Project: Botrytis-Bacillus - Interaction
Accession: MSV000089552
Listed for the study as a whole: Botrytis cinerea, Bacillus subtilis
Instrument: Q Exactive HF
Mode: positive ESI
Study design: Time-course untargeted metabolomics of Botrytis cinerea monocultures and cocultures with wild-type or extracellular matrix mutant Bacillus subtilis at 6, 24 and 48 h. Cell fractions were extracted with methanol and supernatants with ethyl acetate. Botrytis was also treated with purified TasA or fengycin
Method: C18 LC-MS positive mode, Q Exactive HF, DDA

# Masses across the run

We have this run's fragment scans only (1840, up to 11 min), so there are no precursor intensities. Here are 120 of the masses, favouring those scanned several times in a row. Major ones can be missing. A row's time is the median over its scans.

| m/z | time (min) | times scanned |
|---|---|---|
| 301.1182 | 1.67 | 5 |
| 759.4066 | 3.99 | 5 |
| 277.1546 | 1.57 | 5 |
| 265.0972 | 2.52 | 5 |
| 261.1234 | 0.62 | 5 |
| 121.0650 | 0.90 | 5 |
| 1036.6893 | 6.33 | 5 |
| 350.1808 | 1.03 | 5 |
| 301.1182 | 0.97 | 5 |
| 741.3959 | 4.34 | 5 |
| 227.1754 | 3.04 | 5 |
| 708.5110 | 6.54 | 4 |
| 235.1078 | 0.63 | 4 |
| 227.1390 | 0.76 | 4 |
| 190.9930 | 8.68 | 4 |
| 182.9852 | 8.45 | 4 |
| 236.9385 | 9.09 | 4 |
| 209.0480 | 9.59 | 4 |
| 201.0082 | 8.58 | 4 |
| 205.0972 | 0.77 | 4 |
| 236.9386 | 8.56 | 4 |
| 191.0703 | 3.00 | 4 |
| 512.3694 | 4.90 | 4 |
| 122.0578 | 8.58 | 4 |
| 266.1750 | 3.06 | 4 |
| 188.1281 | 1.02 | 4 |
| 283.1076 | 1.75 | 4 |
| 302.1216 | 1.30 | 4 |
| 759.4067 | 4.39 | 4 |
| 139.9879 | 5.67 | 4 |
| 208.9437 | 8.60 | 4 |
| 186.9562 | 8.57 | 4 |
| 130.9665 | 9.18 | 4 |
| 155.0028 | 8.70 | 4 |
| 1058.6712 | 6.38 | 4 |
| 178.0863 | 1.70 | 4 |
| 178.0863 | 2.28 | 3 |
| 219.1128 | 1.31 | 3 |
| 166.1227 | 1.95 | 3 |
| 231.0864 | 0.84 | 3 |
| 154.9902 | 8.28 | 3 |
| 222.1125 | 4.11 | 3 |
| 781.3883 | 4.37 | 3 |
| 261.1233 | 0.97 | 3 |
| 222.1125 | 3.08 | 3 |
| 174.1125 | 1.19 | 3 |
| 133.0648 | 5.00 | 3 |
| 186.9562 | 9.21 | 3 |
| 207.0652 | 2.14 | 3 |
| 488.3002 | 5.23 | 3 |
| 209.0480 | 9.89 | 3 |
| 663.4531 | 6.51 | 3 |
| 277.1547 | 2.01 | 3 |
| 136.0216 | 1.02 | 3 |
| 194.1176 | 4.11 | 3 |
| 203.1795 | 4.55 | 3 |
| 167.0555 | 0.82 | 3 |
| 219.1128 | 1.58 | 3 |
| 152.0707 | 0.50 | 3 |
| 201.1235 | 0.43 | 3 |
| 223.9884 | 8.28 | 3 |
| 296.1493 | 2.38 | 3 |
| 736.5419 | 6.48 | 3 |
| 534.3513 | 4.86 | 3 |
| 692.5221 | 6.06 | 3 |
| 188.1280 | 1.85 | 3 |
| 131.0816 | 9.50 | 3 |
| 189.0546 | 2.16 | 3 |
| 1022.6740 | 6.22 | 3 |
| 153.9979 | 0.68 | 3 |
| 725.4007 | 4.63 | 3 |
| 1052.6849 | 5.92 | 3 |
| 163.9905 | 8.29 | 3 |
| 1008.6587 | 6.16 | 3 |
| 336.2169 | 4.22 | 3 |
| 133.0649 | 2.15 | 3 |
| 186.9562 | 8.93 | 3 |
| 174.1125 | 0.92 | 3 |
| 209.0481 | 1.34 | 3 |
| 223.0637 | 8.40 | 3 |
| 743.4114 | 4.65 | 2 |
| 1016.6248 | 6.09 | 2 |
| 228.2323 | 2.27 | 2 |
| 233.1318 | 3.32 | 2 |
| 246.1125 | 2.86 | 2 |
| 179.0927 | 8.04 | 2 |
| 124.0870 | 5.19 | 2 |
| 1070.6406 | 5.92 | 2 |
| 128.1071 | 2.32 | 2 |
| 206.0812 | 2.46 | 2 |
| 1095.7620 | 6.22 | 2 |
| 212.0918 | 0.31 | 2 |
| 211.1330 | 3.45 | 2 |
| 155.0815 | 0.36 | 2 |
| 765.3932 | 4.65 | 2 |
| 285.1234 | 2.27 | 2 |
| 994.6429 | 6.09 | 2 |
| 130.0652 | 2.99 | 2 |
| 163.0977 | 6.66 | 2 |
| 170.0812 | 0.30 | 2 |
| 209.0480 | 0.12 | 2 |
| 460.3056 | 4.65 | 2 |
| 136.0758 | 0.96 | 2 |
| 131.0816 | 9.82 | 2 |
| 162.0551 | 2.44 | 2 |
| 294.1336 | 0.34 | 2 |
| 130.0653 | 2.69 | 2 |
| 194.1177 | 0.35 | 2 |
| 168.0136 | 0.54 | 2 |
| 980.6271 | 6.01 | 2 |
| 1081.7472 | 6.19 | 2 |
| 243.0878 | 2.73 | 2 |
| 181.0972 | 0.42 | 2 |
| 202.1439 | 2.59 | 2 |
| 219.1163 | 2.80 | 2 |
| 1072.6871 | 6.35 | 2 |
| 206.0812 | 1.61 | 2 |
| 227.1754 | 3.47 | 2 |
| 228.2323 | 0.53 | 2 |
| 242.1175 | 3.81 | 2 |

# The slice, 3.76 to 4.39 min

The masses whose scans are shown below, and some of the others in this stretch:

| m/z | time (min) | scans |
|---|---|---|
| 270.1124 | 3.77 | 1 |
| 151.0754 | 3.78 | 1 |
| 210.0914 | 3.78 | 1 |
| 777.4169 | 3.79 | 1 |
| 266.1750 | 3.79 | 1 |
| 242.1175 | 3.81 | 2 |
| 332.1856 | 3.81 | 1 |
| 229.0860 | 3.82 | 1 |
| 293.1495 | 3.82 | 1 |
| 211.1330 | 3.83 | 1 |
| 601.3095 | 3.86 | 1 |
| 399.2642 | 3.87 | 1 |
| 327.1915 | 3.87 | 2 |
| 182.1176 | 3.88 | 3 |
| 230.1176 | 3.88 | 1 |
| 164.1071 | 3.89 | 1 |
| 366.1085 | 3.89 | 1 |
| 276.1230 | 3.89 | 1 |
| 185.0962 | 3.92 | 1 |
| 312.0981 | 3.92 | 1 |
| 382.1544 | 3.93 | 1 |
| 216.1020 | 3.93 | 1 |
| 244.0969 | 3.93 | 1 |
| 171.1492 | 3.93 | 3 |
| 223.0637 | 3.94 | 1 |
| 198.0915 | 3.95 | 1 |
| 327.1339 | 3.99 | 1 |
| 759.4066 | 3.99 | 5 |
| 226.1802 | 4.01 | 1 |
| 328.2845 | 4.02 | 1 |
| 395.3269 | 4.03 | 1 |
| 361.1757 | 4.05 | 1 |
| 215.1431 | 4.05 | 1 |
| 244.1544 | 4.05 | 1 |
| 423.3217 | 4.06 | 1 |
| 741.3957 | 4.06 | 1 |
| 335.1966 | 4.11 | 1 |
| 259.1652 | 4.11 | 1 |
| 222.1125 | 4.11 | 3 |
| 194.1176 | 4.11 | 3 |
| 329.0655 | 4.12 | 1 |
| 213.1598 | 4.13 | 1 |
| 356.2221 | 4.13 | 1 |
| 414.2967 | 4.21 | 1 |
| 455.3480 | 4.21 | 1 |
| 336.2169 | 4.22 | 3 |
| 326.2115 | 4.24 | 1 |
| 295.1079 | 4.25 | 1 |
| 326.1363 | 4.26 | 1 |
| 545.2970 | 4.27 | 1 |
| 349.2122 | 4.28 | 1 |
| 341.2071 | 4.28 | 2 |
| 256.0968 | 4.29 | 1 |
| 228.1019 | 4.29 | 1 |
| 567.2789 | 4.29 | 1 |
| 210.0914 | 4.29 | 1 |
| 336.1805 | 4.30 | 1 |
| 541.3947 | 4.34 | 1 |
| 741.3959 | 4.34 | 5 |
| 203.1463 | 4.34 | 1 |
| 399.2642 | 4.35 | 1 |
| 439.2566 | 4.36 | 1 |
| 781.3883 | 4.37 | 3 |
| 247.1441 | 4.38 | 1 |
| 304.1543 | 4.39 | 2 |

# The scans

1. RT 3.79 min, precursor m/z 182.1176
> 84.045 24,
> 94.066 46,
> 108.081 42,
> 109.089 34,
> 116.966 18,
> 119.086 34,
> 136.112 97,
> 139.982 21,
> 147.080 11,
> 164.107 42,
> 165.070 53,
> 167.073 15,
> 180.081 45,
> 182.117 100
C10H16NO2+; most likely C10H15NO2 as [M+H]+. No structure assigned. Estimated probability 0.79.
Peak assignments:
84.045 = C4H6NO+ (loss of C6H10O)
94.066 = C6H8N+ (loss of C4H8O2)
108.081 = C7H10N+ (loss of C3H6O2)
119.086 = C9H11+ (loss of CH5NO2)
136.112 = C9H14N+ (loss of CH2O2)
147.080 = C10H11O+ (loss of H2O + NH3)
164.107 = C10H14NO+ (loss of H2O)
182.117 = precursor

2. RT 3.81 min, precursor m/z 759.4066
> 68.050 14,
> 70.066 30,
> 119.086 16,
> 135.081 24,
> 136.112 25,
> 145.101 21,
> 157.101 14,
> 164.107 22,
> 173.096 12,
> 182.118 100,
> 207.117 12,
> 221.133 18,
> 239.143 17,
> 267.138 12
Formula candidates: C40H59N2O12+ 0.27. Small ions: 164.107 C10H14NO+, 157.101 C12H13+, 136.112 C9H14N+, 135.081 C9H11O+, 119.086 C9H11+, 70.066 C4H8N+. Commonly read as 70.066 (proline immonium), though other structures fit.

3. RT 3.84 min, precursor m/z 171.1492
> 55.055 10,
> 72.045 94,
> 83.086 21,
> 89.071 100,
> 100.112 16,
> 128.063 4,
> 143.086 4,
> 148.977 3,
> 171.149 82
C9H19N2O+; most likely C9H18N2O as [M+H]+. No structure assigned. Estimated probability 0.89.
Peak assignments:
55.055 = C4H7+ (loss of C5H12N2O)
72.045 = C3H6NO+ (loss of C6H13N)
83.086 = C6H11+ (loss of C3H8N2O)
89.071 = C3H9N2O+ (loss of C6H10)
100.112 = C6H14N+ (loss of C3H5NO)
171.149 = precursor
Candidates for C9H18N2O [M+H]+, with the chance of each:
3-Cyclohexyl-1,1-dimethylurea, CN(C)C(=O)NC1CCCCC1 28%
none of these 72%

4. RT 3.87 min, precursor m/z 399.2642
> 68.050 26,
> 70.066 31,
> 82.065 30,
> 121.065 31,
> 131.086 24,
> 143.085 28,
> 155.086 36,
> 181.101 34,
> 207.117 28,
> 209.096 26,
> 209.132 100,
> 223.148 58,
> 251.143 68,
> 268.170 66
Formula candidates: C24H35N2O3+ 0.80. If right, neutral C24H34N2O3, [M+H]+. If C24H35N2O3+: assigned product ions: 268.170 C18H22NO+, 251.143 C18H19O+, 223.148 C17H19+, 209.132 C16H17+, 209.096 C15H13O+, 207.117 C16H15+, 181.101 C14H13+, 155.086 C12H11+, 143.085 C11H11+, 131.086 C10H11+, 121.065 C8H9O+, 82.065 C5H8N+, 70.066 C4H8N+, 68.050 C4H6N+.

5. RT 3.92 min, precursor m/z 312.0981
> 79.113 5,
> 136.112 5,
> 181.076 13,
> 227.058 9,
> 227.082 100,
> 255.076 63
C16H14N3O4+; most likely C16H13N3O4 as [M+H]+. No structure assigned. Estimated probability 0.93.
Peak assignments:
181.076 = C12H9N2+ (loss of C4H5NO4)
227.082 = C13H11N2O2+ (loss of C3H3NO2)
255.076 = C14H11N2O3+ (loss of C2H3NO)
Candidates for C16H13N3O4 [M+H]+, with the chance of each:
CC(=O)c1nc(C(=O)NCC(=O)O)cc2c1[nH]c1ccccc12 (in silico) 17%
none of these 83%

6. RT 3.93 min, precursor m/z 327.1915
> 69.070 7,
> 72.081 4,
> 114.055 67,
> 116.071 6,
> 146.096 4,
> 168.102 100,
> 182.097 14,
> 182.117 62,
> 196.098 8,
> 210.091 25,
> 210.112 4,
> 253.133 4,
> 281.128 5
Ion formula probably C16H27N2O5+. Estimated probability 0.61.
Peak assignments:
69.070 = C5H9+
114.055 = C5H8NO2+
116.071 = C5H10NO2+
146.096 = C10H12N+ (loss of C6H15NO5)
168.102 = C9H14NO2+ (loss of C7H13NO3)
182.097 = C13H12N+
182.117 = C10H16NO2+ (loss of C6H11NO3)
196.098 = C10H14NO3+ (loss of C6H13NO2)
210.091 = C14H12NO+
210.112 = C11H16NO3+ (loss of C5H11NO2)

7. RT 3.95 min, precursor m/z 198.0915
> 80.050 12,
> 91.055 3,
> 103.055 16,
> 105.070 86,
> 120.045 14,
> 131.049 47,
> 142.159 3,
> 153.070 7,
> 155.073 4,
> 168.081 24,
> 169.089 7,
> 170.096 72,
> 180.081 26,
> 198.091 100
Composition C13H12NO+; not identified further. Estimated probability 0.99.
Peak assignments:
80.050 = C5H6N+ (loss of C8H6O)
103.055 = C8H7+ (loss of C5H5NO)
105.070 = C8H9+ (loss of C5H3NO)
120.045 = C7H6NO+ (loss of C6H6)
131.049 = C9H7O+ (loss of C4H5N)
153.070 = C12H9+ (loss of CH3NO)
168.081 = C12H10N+ (loss of CH2O)
170.096 = C12H12N+ (loss of CO)
180.081 = C13H10N+ (loss of H2O)
198.091 = precursor

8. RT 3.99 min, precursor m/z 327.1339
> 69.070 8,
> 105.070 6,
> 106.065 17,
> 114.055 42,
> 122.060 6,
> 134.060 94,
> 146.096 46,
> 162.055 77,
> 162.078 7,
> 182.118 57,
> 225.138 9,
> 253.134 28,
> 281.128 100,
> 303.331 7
C18H19N2O4+; most likely C18H18N2O4 as [M+H]+. No structure assigned. Estimated probability 0.87. Class: Carboxylic acids and derivatives.
Peak assignments:
69.070 = C5H9+
105.070 = C8H9+
106.065 = C7H8N+
114.055 = C5H8NO2+
122.060 = C7H8NO+
134.060 = C8H8NO+ (loss of C10H11NO3)
146.096 = C10H12N+ (loss of C8H7NO4)
162.055 = C9H8NO2+ (loss of C9H11NO2)
225.138 = C15H17N2+ (loss of C3H2O4)
253.134 = C16H17N2O+ (loss of C2H2O3)
281.128 = C17H17N2O2+ (loss of CH2O2)

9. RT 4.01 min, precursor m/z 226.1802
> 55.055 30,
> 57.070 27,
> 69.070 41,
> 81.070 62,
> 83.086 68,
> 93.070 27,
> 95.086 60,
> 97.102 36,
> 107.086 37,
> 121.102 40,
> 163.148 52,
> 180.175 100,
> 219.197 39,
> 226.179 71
Composition C13H24NO2+; not identified further. Estimated probability 1.00.
Peak assignments:
55.055 = C4H7+ (loss of C9H17NO2)
57.070 = C4H9+ (loss of C9H15NO2)
69.070 = C5H9+ (loss of C8H15NO2)
81.070 = C6H9+ (loss of C7H15NO2)
83.086 = C6H11+ (loss of C7H13NO2)
93.070 = C7H9+ (loss of C6H15NO2)
95.086 = C7H11+ (loss of C6H13NO2)
97.102 = C7H13+ (loss of C6H11NO2)
107.086 = C8H11+ (loss of C5H13NO2)
121.102 = C9H13+ (loss of C4H11NO2)
163.148 = C12H19+ (loss of CH5NO2)
180.175 = C12H22N+ (loss of CH2O2)
226.179 = precursor
Candidates, with the chance of each:
13-amino-13-oxotridecanoic acid, NC(=O)CCCCCCCCCCCC(=O)O as [M+H-H2O]+ (in silico) 9%
azacyclotetradecane-2,14-dione, O=C1CCCCCCCCCCCC(=O)N1 as [M+H]+ 3%
12-(methylamino)-12-oxododecanoic acid, CNC(=O)CCCCCCCCCCC(=O)O as [M+H-H2O]+ 3%
none of these 85%

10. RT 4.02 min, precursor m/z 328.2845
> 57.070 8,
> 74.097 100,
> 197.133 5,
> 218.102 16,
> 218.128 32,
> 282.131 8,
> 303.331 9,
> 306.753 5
Composition C19H38NO3+; not identified further. A better scan would help confirm this. Estimated probability 0.97.
Peak assignments:
57.070 = C4H9+
74.097 = C4H12N+

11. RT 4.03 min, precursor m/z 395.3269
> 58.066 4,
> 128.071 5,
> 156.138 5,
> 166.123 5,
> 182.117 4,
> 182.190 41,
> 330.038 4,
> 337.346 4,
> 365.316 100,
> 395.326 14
Composition C23H43N2O3+; not identified further. Estimated probability 0.97.
Peak assignments:
58.066 = C3H8N+
128.071 = C6H10NO2+
156.138 = C9H18NO+
166.123 = C10H16NO+
182.190 = C12H24N+
365.316 = C22H41N2O2+ (loss of CH2O)
395.326 = precursor

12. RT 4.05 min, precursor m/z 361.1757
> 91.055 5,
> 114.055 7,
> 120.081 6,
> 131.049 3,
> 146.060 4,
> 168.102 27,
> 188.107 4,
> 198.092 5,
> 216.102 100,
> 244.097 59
Level 4: C19H24N2O5 | [M+H]+.
Peak assignments:
91.055 = C7H7+
114.055 = C5H8NO2+
120.081 = C8H10N+
146.060 = C9H8NO+
168.102 = C9H14NO2+ (loss of C10H11NO3)
198.092 = C13H12NO+ (loss of C6H13NO4)
216.102 = C13H14NO2+ (loss of C6H11NO3)
244.097 = C14H14NO3+ (loss of C5H11NO2)

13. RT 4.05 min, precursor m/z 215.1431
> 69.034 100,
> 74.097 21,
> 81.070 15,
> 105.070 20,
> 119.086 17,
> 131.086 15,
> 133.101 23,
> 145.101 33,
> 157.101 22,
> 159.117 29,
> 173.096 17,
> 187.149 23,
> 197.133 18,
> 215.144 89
Composition C15H19O+; not identified further. Estimated probability 1.00.
Peak assignments:
69.034 = C4H5O+ (loss of C11H14)
81.070 = C6H9+ (loss of C9H10O)
105.070 = C8H9+ (loss of C7H10O)
119.086 = C9H11+ (loss of C6H8O)
131.086 = C10H11+ (loss of C5H8O)
133.101 = C10H13+ (loss of C5H6O)
145.101 = C11H13+ (loss of C4H6O)
157.101 = C12H13+ (loss of C3H6O)
159.117 = C12H15+ (loss of C3H4O)
173.096 = C12H13O+ (loss of C3H6)
187.149 = C14H19+ (loss of CO)
197.133 = C15H17+ (loss of H2O)
215.144 = precursor

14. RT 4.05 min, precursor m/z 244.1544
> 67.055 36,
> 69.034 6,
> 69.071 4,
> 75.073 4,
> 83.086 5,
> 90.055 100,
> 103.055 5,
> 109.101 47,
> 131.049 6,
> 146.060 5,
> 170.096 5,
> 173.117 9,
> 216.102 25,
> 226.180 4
Composition C12H22NO4+; not identified further. Estimated probability 1.00. Class: Carboxylic acids and derivatives.
Peak assignments:
67.055 = C5H7+ (loss of C7H15NO4)
69.034 = C4H5O+ (loss of C8H17NO3)
69.071 = C5H9+ (loss of C7H13NO4)
83.086 = C6H11+ (loss of C6H11NO4)
90.055 = C3H8NO2+ (loss of C9H14O2)
103.055 = C8H7+
109.101 = C8H13+ (loss of C4H9NO4)
131.049 = C9H7O+
146.060 = C9H8NO+
173.117 = C9H17O3+ (loss of C3H5NO)

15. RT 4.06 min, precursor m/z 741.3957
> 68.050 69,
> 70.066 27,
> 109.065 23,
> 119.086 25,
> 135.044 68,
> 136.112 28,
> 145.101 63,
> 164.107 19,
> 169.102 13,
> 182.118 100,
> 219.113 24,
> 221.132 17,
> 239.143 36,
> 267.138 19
Formula candidates: C40H57N2O11+ 0.27. Small ions: 169.102 C13H13+, 164.107 C10H14NO+, 145.101 C11H13+, 136.112 C9H14N+, 119.086 C9H11+, 109.065 C7H9O+, 70.066 C4H8N+, 68.050 C4H6N+. Commonly read as 70.066 (proline immonium), though other structures fit.

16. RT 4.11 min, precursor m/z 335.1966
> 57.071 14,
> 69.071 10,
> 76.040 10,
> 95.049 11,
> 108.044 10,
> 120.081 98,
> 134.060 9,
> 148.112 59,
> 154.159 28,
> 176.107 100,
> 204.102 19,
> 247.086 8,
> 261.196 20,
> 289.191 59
C18H27N2O4+; most likely C18H26N2O4 as [M+H]+. No structure assigned. Estimated probability 0.89. Class: Carboxylic acids and derivatives.
Peak assignments:
57.071 = C4H9+
69.071 = C5H9+
76.040 = C2H6NO2+
95.049 = C6H7O+
108.044 = C6H6NO+
120.081 = C8H10N+
134.060 = C8H8NO+
148.112 = C10H14N+ (loss of C8H13NO4)
154.159 = C10H20N+ (loss of C8H7NO4)
176.107 = C11H14NO+ (loss of C7H13NO3)
204.102 = C12H14NO2+ (loss of C6H13NO2)
261.196 = C16H25N2O+ (loss of C2H2O3)
289.191 = C17H25N2O2+ (loss of CH2O2)

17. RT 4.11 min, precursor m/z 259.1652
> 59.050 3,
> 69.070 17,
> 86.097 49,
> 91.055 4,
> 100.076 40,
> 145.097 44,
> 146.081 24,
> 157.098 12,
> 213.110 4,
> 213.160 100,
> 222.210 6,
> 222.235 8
[M+H]+ of C12H22N2O4; a weak lead is CC(C)CC(=NO)C(=O)NC(CC(C)C)C(=O)O or something close to it. Estimated probability 0.58. Class: Carboxylic acids and derivatives.
Peak assignments:
69.070 = C5H9+ (loss of C7H14N2O4)
86.097 = C5H12N+ (loss of C7H11NO4)
91.055 = C7H7+
100.076 = C5H10NO+ (loss of C7H13NO3)
145.097 = C6H13N2O2+ (loss of C6H10O2)
146.081 = C6H12NO3+ (loss of C6H11NO)
157.098 = C7H13N2O2+ (loss of C5H10O2)
213.160 = C11H21N2O2+ (loss of CH2O2)

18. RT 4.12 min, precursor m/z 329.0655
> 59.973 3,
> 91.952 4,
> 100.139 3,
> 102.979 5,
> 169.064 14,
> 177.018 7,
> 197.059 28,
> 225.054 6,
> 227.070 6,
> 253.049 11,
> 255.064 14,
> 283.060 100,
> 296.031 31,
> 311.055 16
C17H13O7+; most likely C17H12O7 as [M+H]+. No structure assigned. Estimated probability 0.96.
Peak assignments:
169.064 = C12H9O+ (loss of C5H4O6)
177.018 = C9H5O4+ (loss of C8H8O3)
197.059 = C13H9O2+ (loss of C4H4O5)
227.070 = C14H11O3+ (loss of C3H2O4)
253.049 = C15H9O4+ (loss of C2H4O3)
283.060 = C16H11O5+ (loss of CH2O2)
311.055 = C17H11O6+ (loss of H2O)

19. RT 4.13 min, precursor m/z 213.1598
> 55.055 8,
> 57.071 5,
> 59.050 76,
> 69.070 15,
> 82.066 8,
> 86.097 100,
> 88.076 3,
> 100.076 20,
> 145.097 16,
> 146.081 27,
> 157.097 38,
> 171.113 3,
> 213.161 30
Composition C11H21N2O2+; not identified further. Estimated probability 0.97.
Peak assignments:
55.055 = C4H7+ (loss of C7H14N2O2)
57.071 = C4H9+ (loss of C7H12N2O2)
59.050 = C3H7O+ (loss of C8H14N2O)
69.070 = C5H9+ (loss of C6H12N2O2)
82.066 = C5H8N+ (loss of C6H13NO2)
86.097 = C5H12N+ (loss of C6H9NO2)
100.076 = C5H10NO+ (loss of C6H11NO)
145.097 = C6H13N2O2+ (loss of C5H8)
157.097 = C7H13N2O2+ (loss of C4H8)
213.161 = precursor

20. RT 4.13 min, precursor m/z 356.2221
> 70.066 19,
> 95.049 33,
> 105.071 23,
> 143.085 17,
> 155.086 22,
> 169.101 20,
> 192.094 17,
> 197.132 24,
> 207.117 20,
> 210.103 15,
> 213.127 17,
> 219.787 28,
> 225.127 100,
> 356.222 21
Composition C22H30NO3+; not identified further. Estimated probability 0.96.
Peak assignments:
70.066 = C4H8N+
95.049 = C6H7O+
105.071 = C8H9+
143.085 = C11H11+
155.086 = C12H11+
169.101 = C13H13+ (loss of C9H17NO3)
192.094 = C15H12+•
207.117 = C16H15+ (loss of C6H15NO3)
225.127 = C16H17O+ (loss of C6H13NO2)
356.222 = precursor

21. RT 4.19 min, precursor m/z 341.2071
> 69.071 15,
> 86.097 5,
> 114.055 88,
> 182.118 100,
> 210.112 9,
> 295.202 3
C17H29N2O5+; most likely C17H28N2O5 as [M+H]+. No structure assigned. Estimated probability 0.90. Class: Carboxylic acids and derivatives.
Peak assignments:
69.071 = C5H9+
86.097 = C5H12N+
114.055 = C5H8NO2+
182.118 = C10H16NO2+ (loss of C7H13NO3)
210.112 = C11H16NO3+ (loss of C6H13NO2)

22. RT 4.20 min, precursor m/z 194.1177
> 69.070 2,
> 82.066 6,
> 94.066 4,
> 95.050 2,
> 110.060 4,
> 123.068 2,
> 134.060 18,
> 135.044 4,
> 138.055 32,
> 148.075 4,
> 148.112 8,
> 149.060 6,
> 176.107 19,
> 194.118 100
Composition C11H16NO2+; not identified further. A better scan would help confirm this. Estimated probability 0.98.
Peak assignments:
69.070 = C5H9+ (loss of C6H7NO2)
82.066 = C5H8N+ (loss of C6H8O2)
94.066 = C6H8N+ (loss of C5H8O2)
110.060 = C6H8NO+ (loss of C5H8O)
134.060 = C8H8NO+ (loss of C3H8O)
135.044 = C8H7O2+ (loss of C3H9N)
138.055 = C7H8NO2+ (loss of C4H8)
148.075 = C9H10NO+ (loss of C2H6O)
148.112 = C10H14N+ (loss of CH2O2)
149.060 = C9H9O2+ (loss of C2H7N)
176.107 = C11H14NO+ (loss of H2O)
194.118 = precursor

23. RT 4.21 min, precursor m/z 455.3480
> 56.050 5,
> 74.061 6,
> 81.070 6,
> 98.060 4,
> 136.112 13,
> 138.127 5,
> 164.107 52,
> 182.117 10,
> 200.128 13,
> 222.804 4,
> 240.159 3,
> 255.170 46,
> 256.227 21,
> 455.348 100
Composition C25H47N2O5+; not identified further. Estimated probability 0.98.
Peak assignments:
56.050 = C3H6N+
74.061 = C3H8NO+
81.070 = C6H9+
98.060 = C5H8NO+
136.112 = C9H14N+
138.127 = C9H16N+
164.107 = C10H14NO+
182.117 = C10H16NO2+
200.128 = C10H18NO3+
240.159 = C13H22NO3+
255.170 = C13H23N2O3+
256.227 = C15H30NO2+ (loss of C10H17NO3)
455.348 = precursor

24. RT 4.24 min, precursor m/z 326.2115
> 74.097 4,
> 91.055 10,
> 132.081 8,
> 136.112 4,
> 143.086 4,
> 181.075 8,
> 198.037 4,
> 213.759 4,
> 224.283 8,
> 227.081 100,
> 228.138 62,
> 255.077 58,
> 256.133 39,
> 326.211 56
Small ions: 132.081 C9H10N+, 91.055 C7H7+.

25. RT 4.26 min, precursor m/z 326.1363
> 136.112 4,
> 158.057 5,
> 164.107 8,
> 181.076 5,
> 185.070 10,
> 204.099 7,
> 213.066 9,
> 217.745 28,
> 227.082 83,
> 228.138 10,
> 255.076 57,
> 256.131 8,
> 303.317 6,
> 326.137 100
Composition C17H21NNaO4+; not identified further. This ion alone may not settle the call.

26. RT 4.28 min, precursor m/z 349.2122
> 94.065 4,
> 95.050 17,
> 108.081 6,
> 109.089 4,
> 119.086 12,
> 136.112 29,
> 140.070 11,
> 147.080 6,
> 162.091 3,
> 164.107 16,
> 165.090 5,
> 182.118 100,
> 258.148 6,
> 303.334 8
Formula candidates: C19H29N2O4+ 0.87. If right, neutral C19H28N2O4, [M+H]+. If C19H29N2O4+: fragments: 182.118 C10H16NO2+, 164.107 C10H14NO+, 147.080 C10H11O+, 140.070 C7H10NO2+, 136.112 C9H14N+, 119.086 C9H11+, 108.081 C7H10N+, 95.050 C6H7O+.

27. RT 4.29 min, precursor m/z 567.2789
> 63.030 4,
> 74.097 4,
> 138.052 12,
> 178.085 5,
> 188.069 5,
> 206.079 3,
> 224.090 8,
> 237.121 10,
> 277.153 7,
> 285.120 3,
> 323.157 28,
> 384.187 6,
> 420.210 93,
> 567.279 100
C28H40N4NaO7+; most likely C28H40N4O7 as [M+Na]+. No structure assigned. Estimated probability 0.98. Class: Carboxylic acids and derivatives.
Peak assignments:
74.097 = C4H12N+
138.052 = C5H9NNaO2+
178.085 = C8H13NNaO2+
188.069 = C9H11NNaO2+
224.090 = C9H15NNaO4+
237.121 = C10H18N2NaO3+
277.153 = C13H22N2NaO3+
420.210 = C19H31N3NaO6+ (loss of C9H9NO)
567.279 = precursor

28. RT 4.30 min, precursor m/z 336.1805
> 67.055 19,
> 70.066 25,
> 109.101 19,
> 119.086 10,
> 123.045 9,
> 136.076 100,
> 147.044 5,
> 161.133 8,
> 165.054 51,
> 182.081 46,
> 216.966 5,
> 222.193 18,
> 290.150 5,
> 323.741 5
C18H26NO5+; most likely C18H25NO5 as [M+H]+. No structure assigned. Estimated probability 0.96. Class: Carboxylic acids and derivatives.
Peak assignments:
67.055 = C5H7+
70.066 = C4H8N+
109.101 = C8H13+
119.086 = C9H11+
123.045 = C7H7O2+
136.076 = C8H10NO+
147.044 = C9H7O2+ (loss of C9H19NO3)
161.133 = C12H17+ (loss of C6H9NO5)
165.054 = C9H9O3+ (loss of C9H17NO2)
182.081 = C9H12NO3+ (loss of C9H14O2)
Candidates for C18H25NO5 [M+H]+, with the chance of each:
3-(4-hydroxyphenyl)-2-(3-oxononanoylamino)propanoic acid, CCCCCCC(=O)CC(=O)NC(Cc1ccc(O)cc1)C(=O)O 19%
CC(=O)CCCCCCC(=O)NC(Cc1ccc(O)cc1)C(=O)O (in silico) 9%
none of these 72%

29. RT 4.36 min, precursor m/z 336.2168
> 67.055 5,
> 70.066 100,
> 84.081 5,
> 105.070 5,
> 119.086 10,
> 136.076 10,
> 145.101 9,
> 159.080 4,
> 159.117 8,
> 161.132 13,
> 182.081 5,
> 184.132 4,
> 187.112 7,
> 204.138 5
Composition C19H30NO4+; not identified further. Estimated probability 0.99.
Peak assignments:
67.055 = C5H7+
70.066 = C4H8N+
84.081 = C5H10N+
105.070 = C8H9+
119.086 = C9H11+
136.076 = C8H10NO+
145.101 = C11H13+ (loss of C8H17NO4)
159.080 = C11H11O+ (loss of C8H19NO3)
159.117 = C12H15+ (loss of C7H15NO4)
161.132 = C12H17+ (loss of C7H13NO4)
182.081 = C9H12NO3+ (loss of C10H18O)
187.112 = C13H15O+ (loss of C6H15NO3)
204.138 = C13H18NO+ (loss of C6H12O3)

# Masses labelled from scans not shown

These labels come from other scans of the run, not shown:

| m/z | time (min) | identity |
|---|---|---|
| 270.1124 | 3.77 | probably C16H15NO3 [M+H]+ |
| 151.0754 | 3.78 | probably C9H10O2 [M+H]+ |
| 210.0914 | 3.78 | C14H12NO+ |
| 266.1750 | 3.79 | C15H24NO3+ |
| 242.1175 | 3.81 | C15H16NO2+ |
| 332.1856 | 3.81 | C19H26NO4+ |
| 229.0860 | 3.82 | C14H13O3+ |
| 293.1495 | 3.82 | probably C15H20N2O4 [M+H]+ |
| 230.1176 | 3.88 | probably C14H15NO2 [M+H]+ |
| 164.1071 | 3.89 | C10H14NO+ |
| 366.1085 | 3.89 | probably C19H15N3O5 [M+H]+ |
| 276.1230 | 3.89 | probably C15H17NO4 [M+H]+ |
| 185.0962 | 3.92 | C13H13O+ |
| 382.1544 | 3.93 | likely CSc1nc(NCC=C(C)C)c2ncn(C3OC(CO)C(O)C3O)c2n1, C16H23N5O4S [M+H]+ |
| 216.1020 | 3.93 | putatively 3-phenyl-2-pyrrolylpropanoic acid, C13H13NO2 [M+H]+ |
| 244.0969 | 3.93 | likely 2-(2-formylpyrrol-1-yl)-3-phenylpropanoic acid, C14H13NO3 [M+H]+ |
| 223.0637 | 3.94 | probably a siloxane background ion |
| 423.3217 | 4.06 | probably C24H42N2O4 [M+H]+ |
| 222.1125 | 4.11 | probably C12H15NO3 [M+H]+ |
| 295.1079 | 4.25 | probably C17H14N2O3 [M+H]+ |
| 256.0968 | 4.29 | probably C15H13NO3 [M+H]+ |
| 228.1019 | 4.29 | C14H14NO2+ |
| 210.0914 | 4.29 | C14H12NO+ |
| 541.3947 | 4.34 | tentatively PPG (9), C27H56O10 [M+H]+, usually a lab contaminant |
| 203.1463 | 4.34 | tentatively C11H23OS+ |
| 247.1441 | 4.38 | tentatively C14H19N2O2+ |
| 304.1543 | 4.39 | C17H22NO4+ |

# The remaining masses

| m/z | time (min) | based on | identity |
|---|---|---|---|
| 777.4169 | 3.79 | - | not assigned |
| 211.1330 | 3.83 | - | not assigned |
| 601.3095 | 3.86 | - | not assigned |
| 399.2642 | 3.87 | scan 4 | not assigned |
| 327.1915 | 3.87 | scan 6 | tentatively C16H27N2O5+ |
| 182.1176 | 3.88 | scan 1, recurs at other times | probably C10H15NO2 [M+H]+ (perhaps background, or a peak's tail) |
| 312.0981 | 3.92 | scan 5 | probably C16H13N3O4 [M+H]+ |
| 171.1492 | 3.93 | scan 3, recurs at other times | probably C9H18N2O [M+H]+ (perhaps background, or a peak's tail) |
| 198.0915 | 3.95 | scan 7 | C13H12NO+ |
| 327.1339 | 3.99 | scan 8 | probably C18H18N2O4 [M+H]+ |
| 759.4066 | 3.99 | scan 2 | not assigned |
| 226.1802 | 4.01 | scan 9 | C13H24NO2+ |
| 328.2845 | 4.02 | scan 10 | probably C19H38NO3+ |
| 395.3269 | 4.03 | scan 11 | C23H43N2O3+ |
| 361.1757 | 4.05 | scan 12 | probably C19H24N2O5 [M+H]+ |
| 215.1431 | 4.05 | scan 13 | C15H19O+ |
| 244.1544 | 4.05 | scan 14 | C12H22NO4+ |
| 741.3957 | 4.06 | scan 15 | not assigned |
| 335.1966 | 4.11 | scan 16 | probably C18H26N2O4 [M+H]+ |
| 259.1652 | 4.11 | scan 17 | tentatively CC(C)CC(=NO)C(=O)NC(CC(C)C)C(=O)O or an isomer, C12H22N2O4 [M+H]+ |
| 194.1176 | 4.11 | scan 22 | probably C11H16NO2+ |
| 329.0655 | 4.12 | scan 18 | probably C17H12O7 [M+H]+ |
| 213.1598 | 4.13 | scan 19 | C11H21N2O2+ |
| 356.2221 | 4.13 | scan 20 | C22H30NO3+ |
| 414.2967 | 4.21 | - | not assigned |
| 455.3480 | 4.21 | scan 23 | C25H47N2O5+ |
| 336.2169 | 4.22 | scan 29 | C19H30NO4+ |
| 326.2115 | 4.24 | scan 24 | not assigned |
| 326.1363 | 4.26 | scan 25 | probably C17H21NNaO4+ |
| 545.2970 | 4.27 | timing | probably [M+H]+ of the molecule that gives 567.2789 (C28H40N4O7) |
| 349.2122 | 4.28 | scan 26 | not assigned |
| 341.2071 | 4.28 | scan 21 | probably C17H28N2O5 [M+H]+ |
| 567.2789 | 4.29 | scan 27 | probably C28H40N4O7 [M+Na]+ |
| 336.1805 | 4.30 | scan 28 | probably C18H25NO5 [M+H]+ |
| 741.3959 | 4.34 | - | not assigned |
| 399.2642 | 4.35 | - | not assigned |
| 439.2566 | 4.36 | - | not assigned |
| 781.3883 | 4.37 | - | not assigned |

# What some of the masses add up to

- At 4.29 min, 2 masses probably come from one molecule, C28H40N4O7: 567.2789 [M+Na]+ and 545.2970 [M+H]+.